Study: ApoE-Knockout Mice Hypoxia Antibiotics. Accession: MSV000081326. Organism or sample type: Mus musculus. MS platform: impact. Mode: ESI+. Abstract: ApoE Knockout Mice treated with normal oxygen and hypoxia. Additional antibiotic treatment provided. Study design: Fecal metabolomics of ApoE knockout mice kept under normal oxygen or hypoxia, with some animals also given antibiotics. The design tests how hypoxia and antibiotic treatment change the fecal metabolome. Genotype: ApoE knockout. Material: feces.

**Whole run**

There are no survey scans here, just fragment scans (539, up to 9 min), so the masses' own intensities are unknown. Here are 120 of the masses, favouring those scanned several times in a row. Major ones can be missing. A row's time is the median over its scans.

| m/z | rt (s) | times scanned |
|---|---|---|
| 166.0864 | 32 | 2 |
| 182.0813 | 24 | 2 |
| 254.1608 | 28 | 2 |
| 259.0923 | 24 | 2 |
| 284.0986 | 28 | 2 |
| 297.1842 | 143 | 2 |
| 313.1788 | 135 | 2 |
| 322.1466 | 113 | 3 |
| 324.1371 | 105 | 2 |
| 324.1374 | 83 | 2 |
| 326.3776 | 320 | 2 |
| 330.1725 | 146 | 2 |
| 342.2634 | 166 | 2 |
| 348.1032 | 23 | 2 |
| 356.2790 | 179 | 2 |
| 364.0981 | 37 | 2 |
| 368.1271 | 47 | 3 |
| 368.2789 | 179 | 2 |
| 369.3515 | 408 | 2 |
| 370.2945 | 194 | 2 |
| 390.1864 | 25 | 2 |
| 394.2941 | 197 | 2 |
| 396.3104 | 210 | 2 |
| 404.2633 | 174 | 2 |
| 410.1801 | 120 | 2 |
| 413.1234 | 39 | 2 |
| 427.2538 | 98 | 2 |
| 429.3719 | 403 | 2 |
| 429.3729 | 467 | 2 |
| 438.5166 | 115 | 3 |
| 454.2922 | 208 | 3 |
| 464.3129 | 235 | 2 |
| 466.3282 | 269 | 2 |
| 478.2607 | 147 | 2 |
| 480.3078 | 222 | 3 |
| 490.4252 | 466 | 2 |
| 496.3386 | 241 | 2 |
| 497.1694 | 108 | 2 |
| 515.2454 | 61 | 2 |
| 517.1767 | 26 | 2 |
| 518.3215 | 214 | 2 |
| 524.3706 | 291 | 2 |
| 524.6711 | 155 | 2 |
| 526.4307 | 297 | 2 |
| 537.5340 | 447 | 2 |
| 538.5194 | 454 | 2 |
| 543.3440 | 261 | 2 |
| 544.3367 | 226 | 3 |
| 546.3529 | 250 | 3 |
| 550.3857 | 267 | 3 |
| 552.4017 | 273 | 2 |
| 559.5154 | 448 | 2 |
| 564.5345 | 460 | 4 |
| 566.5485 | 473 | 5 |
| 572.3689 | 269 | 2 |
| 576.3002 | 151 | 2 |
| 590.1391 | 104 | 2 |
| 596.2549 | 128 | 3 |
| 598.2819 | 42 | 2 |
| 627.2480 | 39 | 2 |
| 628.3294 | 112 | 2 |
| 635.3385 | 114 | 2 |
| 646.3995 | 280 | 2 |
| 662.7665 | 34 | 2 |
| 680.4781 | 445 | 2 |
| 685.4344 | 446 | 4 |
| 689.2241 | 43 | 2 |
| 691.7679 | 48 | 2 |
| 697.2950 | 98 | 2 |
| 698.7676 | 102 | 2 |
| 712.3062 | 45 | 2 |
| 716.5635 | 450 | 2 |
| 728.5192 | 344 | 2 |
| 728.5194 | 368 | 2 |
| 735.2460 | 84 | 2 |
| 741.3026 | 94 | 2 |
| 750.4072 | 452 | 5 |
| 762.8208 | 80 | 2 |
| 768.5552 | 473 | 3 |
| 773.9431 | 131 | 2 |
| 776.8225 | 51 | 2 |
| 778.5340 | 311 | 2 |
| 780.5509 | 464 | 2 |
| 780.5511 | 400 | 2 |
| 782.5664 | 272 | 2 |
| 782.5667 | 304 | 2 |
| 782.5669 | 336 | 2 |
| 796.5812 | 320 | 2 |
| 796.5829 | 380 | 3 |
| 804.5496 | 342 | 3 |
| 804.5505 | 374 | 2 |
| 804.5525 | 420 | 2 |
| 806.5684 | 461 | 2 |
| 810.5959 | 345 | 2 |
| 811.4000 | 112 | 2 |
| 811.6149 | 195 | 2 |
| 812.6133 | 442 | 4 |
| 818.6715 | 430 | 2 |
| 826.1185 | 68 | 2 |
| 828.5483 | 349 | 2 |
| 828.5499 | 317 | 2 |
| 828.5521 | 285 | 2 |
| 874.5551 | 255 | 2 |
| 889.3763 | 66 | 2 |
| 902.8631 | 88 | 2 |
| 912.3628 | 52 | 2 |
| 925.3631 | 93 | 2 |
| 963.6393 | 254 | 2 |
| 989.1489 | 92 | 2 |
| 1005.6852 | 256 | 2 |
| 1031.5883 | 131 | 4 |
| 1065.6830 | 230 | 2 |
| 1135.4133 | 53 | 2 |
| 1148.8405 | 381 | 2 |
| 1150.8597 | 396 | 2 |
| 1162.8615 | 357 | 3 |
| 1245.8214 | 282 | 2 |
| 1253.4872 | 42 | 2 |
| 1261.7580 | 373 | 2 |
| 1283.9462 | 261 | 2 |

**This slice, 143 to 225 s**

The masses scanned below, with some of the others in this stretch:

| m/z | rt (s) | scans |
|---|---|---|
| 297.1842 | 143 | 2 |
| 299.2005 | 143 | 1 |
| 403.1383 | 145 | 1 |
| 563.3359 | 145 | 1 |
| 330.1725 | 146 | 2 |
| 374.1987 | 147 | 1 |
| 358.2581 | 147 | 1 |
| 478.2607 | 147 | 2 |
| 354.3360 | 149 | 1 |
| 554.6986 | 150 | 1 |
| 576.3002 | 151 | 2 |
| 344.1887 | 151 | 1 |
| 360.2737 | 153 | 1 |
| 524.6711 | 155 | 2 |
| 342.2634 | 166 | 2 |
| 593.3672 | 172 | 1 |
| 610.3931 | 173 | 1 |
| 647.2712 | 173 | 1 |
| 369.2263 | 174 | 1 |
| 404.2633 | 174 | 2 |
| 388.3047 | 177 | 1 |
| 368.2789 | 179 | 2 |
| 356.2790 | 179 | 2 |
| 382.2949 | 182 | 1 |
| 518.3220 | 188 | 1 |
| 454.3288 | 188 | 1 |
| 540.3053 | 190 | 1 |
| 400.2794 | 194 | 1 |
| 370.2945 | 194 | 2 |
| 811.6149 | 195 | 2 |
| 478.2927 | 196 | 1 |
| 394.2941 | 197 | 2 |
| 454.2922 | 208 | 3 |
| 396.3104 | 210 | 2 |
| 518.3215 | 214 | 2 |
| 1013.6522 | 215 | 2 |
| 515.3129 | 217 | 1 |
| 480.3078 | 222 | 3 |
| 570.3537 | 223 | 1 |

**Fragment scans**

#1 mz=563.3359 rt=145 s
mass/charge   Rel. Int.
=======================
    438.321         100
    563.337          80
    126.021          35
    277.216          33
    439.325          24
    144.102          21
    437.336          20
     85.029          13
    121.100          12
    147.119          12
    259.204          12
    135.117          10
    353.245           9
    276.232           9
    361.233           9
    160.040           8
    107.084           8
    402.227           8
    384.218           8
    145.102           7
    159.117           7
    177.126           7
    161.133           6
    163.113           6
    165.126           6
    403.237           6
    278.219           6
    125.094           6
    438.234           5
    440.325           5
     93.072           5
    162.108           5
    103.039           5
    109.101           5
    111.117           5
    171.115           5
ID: Tentative composition C27H51N2O8S+. Estimated probability 0.72.
Possible structures for C27H50N2O8S [M+H]+ (probability): C[N+](C)(C)CC(CC(=O)[O-])OC(=O)CCCCCCCC=CCCCCCCCC(=O)NCCS(=O)(=O)O (in silico) 18% | other 82%
Assigned peaks: 563.337 C27H51N2O8S+ precursor | 437.336 C25H45N2O4+ | 402.227 C20H36NO5S+ | 384.218 C20H34NO4S+ | 361.233 C17H33N2O6+ | 277.216 C18H29O2+ | 276.232 C18H30NO+ | 259.204 C18H27O+ | 177.126 C12H17O+ | 165.126 C11H17O+ | 161.133 C12H17+ | 160.040 C9H6NO2+ | 159.117 C12H15+ | 147.119 C8H19S+ | 144.102 C7H14NO2+ | 135.117 C10H15+ | 121.100 C9H13+ | 111.117 C8H15+ | 109.101 C8H13+ | 107.084 C8H11+ | 103.039 C4H7O3+ | 85.029 C4H5O2+

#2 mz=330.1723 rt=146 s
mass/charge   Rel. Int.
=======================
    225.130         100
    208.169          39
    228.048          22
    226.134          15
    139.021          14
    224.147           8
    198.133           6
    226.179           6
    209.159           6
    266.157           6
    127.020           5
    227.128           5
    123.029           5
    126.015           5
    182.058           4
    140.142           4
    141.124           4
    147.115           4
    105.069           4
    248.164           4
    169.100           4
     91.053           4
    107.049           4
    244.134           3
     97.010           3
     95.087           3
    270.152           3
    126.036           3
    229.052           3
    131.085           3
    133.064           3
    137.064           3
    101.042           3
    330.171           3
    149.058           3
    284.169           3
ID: Tentative composition C16H28NO4S+. This scan alone may not settle the call. Estimated probability 0.74.
Assigned peaks: 330.171 C16H28NO4S+ precursor | 266.157 C15H24NOS+ (CH2O2 + H2O lost) | 227.128 C12H19O4+ | 226.179 C13H24NO2+ | 225.130 C13H21OS+ | 224.147 C13H22NS+ | 208.169 C13H22NO+ | 140.142 C9H18N+ | 139.021 C7H7OS+ | 127.020 C6H7OS+

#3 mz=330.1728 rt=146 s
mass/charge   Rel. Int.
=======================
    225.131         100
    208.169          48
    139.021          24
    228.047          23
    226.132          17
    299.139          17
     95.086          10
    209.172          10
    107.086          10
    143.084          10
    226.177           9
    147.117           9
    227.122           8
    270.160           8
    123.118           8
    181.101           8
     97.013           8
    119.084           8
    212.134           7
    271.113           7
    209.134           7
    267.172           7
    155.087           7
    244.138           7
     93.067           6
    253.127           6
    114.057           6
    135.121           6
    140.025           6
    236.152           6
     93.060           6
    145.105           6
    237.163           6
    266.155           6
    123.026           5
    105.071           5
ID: Tentative composition C16H28NO4S+. Estimated probability 0.57.
Assigned peaks: 266.155 C15H24NOS+ (CH2O2 + H2O lost) | 244.138 C12H22NO2S+ (C4H6O2 lost) | 225.131 C13H21OS+ | 209.134 C13H21S+ | 208.169 C13H22NO+ | 181.101 C14H13+ | 147.117 C11H15+ | 145.105 C8H17S+ | 143.084 C11H11+ | 139.021 C7H7OS+ | 123.118 C9H15+ | 123.026 C7H7S+ | 107.086 C8H11+

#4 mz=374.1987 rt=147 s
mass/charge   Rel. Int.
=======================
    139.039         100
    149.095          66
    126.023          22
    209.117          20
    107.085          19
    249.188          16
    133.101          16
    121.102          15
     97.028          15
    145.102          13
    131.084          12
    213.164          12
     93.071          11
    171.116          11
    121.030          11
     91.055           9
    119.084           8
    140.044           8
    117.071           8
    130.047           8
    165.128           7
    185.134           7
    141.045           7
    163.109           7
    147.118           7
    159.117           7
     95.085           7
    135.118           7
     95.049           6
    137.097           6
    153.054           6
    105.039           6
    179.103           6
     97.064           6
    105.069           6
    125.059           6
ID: By mass alone: 165.128 C11H17O+, 159.117 C12H15+, 145.102 C11H13+, 139.039 C7H7O3+, 137.097 C9H13O+, 133.101 C10H13+, 121.102 C9H13+, 107.085 C8H11+, 105.069 C8H9+, 95.085 C7H11+, 91.055 C7H7+.

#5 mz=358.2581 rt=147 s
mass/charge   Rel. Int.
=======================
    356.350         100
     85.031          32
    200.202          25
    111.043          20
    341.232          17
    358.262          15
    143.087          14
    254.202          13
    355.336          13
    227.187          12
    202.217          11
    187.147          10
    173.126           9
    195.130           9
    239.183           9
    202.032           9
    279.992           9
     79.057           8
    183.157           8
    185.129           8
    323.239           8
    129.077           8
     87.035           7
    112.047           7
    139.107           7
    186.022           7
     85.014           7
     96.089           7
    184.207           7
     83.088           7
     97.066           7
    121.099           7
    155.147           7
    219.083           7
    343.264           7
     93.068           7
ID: Mass differences fit NH3 to 341.232. By mass alone: 97.066 C6H9O+.

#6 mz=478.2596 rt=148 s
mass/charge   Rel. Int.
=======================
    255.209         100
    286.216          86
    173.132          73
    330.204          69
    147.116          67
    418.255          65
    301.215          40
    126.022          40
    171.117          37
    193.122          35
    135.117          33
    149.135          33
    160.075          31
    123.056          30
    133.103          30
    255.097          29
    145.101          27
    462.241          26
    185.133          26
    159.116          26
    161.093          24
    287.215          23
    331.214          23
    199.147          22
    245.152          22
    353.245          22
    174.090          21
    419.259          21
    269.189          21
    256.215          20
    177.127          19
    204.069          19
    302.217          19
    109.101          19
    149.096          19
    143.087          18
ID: Tentative composition C26H40NO5S+. This scan alone may not settle the call. Estimated probability 0.79.
Assigned peaks: 462.241 C26H38O5S+• | 418.255 C24H36NO5+ (C2H4S lost) | 353.245 C24H33O2+ | 331.214 C20H29NO3+• | 330.204 C20H28NO3+ | 301.215 C20H29O2+ | 286.216 C19H28NO+ | 269.189 C19H25O+ | 255.209 C19H27+ | 245.152 C16H21O2+ | 204.069 C8H14NO3S+ | 199.147 C15H19+ | 193.122 C12H17O2+ | 185.133 C14H17+ | 177.127 C12H17O+ | 174.090 C11H12NO+ | 173.132 C13H17+ | 171.117 C13H15+ | 160.075 C10H10NO+ | 159.116 C12H15+ | 149.096 C10H13O+ | 147.116 C11H15+ | 145.101 C11H13+ | 135.117 C10H15+ | 126.022 C2H8NO3S+ | 109.101 C8H13+

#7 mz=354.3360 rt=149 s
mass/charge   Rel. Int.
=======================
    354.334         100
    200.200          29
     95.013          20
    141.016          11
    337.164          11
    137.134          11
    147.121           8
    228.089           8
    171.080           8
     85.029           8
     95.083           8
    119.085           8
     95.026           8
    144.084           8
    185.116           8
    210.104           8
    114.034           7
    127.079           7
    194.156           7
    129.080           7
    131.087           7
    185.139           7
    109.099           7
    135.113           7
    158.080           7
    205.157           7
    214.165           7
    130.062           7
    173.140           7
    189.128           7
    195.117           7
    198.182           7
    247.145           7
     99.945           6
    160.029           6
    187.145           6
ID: Tentative composition C22H44NO2+.

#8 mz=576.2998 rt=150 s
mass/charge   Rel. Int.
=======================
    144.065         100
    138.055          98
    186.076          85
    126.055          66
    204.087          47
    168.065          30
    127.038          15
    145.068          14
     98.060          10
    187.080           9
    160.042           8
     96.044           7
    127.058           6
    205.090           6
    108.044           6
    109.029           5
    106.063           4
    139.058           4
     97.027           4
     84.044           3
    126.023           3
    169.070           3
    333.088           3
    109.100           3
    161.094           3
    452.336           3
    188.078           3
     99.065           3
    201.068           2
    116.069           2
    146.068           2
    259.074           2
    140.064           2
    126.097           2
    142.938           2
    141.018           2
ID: Tentative composition C27H46NO12+. This scan alone may not settle the call. Estimated probability 0.89.
Assigned peaks: 204.087 C8H14NO5+ | 186.076 C8H12NO4+ | 168.065 C8H10NO3+ | 144.065 C6H10NO3+ | 138.055 C7H8NO2+ | 127.038 C6H7O3+ | 126.055 C6H8NO2+ | 109.029 C6H5O2+ | 108.044 C6H6NO+ | 98.060 C5H8NO+ | 96.044 C5H6NO+

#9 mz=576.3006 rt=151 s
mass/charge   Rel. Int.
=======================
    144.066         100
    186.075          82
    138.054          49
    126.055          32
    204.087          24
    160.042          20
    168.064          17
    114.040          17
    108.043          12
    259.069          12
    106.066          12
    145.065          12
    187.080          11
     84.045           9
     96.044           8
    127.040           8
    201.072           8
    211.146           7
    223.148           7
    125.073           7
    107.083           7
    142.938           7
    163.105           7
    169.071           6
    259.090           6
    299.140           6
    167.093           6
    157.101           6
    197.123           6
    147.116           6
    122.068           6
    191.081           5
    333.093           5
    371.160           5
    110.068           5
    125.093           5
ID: Tentative composition C27H46NO12+. This scan alone may not settle the call. Estimated probability 0.83.
Assigned peaks: 259.069 C10H13NO7+• | 223.148 C17H19+ | 211.146 C16H19+ | 204.087 C8H14NO5+ | 186.075 C8H12NO4+ | 169.071 C5H13O6+ | 168.064 C8H10NO3+ | 157.101 C12H13+ | 147.116 C11H15+ | 145.065 C10H9O+ | 144.066 C6H10NO3+ | 138.054 C7H8NO2+ | 126.055 C6H8NO2+ | 108.043 C6H6NO+ | 106.066 C7H8N+ | 96.044 C5H6NO+ | 84.045 C4H6NO+

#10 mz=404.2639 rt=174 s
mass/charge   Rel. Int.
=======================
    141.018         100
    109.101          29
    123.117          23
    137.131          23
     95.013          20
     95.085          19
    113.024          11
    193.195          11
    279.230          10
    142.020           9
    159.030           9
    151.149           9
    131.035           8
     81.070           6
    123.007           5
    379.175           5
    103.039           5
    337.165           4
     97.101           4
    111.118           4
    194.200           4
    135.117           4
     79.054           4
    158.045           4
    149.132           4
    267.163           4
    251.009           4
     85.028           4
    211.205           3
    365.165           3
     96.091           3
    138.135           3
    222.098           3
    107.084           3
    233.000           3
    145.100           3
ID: C20H38NO7+; most likely C20H34O7 as [M+NH4]+. No structure assigned. This scan alone may not settle the call. Estimated probability 0.71.
Possible structures for C20H34O7 [M+NH4]+ (probability): CCCCCCCCCCCCCC(=O)OCC(O)C1OC(=O)C(O)=C1O 9% | CCCCCCCCCCCCCC(=O)OCC(O)C1OC(=O)C(O)C1=O 4% | CCCCCCCCCCCCOC1=C(O)C(C(O)COC(C)=O)OC1=O 4% | other 83%
Assigned peaks: 279.230 C18H31O2+ | 193.195 C14H25+ | 141.018 C6H5O4+ | 137.131 C10H17+ | 123.117 C9H15+ | 113.024 C5H5O3+ | 109.101 C8H13+ | 103.039 C4H7O3+ | 97.101 C7H13+ | 95.085 C7H11+ | 95.013 C5H3O2+ | 81.070 C6H9+

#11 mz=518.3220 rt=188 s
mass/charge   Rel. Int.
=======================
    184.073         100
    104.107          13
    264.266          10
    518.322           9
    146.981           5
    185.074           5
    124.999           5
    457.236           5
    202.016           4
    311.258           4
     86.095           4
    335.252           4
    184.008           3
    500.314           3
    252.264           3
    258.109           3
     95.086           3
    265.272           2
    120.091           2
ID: Tentatively the lipid LPC 18:3 (C26H48NO7P, [M+H]+). Estimated probability 0.69.
Assigned peaks: 518.322 C26H49NO7P+ precursor | 184.073 C5H15NO4P+ | 124.999 C2H6O4P+ | 104.107 C5H14NO+

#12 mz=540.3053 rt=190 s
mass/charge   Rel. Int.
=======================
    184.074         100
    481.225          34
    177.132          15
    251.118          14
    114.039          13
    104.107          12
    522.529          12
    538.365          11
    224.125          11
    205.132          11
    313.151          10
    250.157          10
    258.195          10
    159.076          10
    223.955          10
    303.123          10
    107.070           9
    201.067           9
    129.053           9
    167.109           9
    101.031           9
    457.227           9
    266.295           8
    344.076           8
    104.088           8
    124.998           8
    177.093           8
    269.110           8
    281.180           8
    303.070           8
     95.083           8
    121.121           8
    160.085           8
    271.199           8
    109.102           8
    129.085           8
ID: Elutes with scan 11, and together they fit one molecule, C26H48NO7P, as [M+H]+ there and [M+Na]+ here. The ion is then C26H48NNaO7P+.
Assigned peaks: 224.125 C10H19NNaO3+ | 129.053 C6H9O3+ | 107.070 C4H11O3+ | 104.107 C5H14NO+

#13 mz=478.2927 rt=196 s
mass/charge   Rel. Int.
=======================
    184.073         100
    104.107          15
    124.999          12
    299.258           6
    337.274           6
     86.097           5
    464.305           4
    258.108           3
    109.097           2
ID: The ion is C23H45NO7P+. Estimated probability 1.00. Class: Glycerophospholipids.
Assigned peaks: 337.274 C21H37O3+ | 299.258 C18H35O3+ | 184.073 C5H15NO4P+ | 124.999 C2H6O4P+ | 104.107 C5H14NO+ | 86.097 C5H12N+

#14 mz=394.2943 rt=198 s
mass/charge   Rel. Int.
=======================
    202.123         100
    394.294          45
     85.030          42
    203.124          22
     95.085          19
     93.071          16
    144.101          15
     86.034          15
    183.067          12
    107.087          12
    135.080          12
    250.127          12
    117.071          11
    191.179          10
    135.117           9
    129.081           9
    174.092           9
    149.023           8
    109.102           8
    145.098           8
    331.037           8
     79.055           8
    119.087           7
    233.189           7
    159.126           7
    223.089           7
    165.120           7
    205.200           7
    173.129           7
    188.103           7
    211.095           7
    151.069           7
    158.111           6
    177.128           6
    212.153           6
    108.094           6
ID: Tentative composition C23H40NO4+. Estimated probability 0.78.
Assigned peaks: 394.294 C23H40NO4+ precursor | 233.189 C16H25O+ | 211.095 C11H15O4+ | 202.123 C13H16NO+ | 191.179 C14H23+ | 177.128 C12H17O+ | 174.092 C11H12NO+ | 149.023 C8H5O3+ | 144.101 C7H14NO2+ | 135.117 C10H15+ | 135.080 C9H11O+ | 117.071 C9H9+ | 109.102 C8H13+ | 95.085 C7H11+ | 79.055 C6H7+

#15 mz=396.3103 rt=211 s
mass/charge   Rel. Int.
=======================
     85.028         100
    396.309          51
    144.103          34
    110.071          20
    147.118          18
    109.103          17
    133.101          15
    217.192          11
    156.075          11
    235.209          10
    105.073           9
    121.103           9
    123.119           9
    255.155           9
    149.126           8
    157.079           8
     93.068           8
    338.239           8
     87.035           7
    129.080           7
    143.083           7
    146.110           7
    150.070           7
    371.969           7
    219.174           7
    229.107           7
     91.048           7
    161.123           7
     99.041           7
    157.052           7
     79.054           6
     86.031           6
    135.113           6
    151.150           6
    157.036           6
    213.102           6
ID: The ion is C23H42NO4+. Estimated probability 0.96. Class: Fatty Acyls.
Assigned peaks: 396.309 C23H42NO4+ precursor | 219.174 C15H23O+ | 144.103 C7H14NO2+ | 133.101 C10H13+ | 85.028 C4H5O2+ | 79.054 C6H7+

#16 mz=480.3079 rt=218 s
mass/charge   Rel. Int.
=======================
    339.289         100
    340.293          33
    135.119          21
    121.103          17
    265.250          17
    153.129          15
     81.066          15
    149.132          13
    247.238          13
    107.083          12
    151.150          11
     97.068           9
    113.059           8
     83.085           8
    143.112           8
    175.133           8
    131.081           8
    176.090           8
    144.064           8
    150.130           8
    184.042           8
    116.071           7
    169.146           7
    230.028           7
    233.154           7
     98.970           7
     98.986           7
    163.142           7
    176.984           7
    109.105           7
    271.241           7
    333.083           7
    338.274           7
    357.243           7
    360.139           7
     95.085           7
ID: The ion is C23H47NO7P+. This scan alone may not settle the call.

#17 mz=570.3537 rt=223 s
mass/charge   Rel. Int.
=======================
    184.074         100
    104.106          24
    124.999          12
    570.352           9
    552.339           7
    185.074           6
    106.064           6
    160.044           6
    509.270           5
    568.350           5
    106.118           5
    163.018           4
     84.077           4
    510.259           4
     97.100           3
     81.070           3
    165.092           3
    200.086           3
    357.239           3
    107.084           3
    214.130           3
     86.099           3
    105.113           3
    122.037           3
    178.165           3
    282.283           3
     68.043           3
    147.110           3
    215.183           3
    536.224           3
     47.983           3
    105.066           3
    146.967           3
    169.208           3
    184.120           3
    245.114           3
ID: LPC 22:5, C30H52NO7P, [M+H]+; lysophosphatidylcholine by its class-specific fragments.
Assigned peaks: 124.999 C2H6O4P+ | 106.064 C7H8N+ | 104.106 C5H14NO+

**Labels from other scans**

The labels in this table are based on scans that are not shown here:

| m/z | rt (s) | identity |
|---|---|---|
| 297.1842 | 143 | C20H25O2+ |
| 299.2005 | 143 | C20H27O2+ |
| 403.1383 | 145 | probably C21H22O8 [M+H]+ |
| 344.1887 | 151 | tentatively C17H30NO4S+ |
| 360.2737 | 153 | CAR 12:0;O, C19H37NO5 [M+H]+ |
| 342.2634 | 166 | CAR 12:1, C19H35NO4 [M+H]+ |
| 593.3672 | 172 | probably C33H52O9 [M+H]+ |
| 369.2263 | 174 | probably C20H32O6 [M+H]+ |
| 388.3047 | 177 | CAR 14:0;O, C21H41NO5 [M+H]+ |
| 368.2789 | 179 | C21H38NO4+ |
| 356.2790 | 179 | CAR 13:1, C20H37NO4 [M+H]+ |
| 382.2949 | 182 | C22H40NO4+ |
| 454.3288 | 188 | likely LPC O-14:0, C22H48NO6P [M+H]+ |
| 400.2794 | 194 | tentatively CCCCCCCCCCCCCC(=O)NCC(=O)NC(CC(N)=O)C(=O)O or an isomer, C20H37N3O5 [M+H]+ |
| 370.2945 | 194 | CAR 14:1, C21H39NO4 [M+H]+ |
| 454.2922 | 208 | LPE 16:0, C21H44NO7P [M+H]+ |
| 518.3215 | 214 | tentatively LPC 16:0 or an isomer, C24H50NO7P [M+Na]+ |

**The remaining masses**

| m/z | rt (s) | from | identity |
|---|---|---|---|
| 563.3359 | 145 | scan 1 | tentatively C27H51N2O8S+ |
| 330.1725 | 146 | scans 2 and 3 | tentatively C16H28NO4S+ |
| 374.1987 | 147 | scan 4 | unlabelled |
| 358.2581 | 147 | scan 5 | unlabelled |
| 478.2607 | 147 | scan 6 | tentatively C26H40NO5S+ |
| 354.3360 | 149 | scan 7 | tentatively C22H44NO2+ |
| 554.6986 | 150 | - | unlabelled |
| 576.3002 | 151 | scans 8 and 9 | tentatively C27H46NO12+ |
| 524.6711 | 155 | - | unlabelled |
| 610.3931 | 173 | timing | probably [M+NH4]+ of the molecule that gives 593.3672 (C33H52O9) |
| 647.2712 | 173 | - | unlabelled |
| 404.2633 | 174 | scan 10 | probably C20H34O7 [M+NH4]+ |
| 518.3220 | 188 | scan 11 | tentatively LPC 18:3, C26H48NO7P [M+H]+ |
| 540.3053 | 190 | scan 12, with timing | probably [M+Na]+ of the molecule that gives 518.3220 (tentatively LPC 18:3) |
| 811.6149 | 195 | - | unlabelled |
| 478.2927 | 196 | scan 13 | C23H45NO7P+ |
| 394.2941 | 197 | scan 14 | tentatively C23H40NO4+ |
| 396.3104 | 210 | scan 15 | C23H42NO4+ |
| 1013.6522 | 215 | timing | probably [2M+Na]+ of the molecule that gives 518.3215 (tentatively LPC 16:0 or an isomer) |
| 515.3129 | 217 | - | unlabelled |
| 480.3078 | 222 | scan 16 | probably C23H47NO7P+ |
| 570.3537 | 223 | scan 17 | LPC 22:5, C30H52NO7P [M+H]+ |

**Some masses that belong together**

- At 172 s, 2 masses probably come from one molecule, C33H52O9: 593.3672 [M+H]+ and 610.3931 [M+NH4]+.
- At 188 s, 2 masses probably come from one molecule, tentatively LPC 18:3 (C26H48NO7P): 518.3220 [M+H]+ and 540.3053 [M+Na]+.
- At 214 s, 2 masses probably come from one molecule, tentatively LPC 16:0 or an isomer (C24H50NO7P): 518.3215 [M+Na]+ and 1013.6522 [2M+Na]+.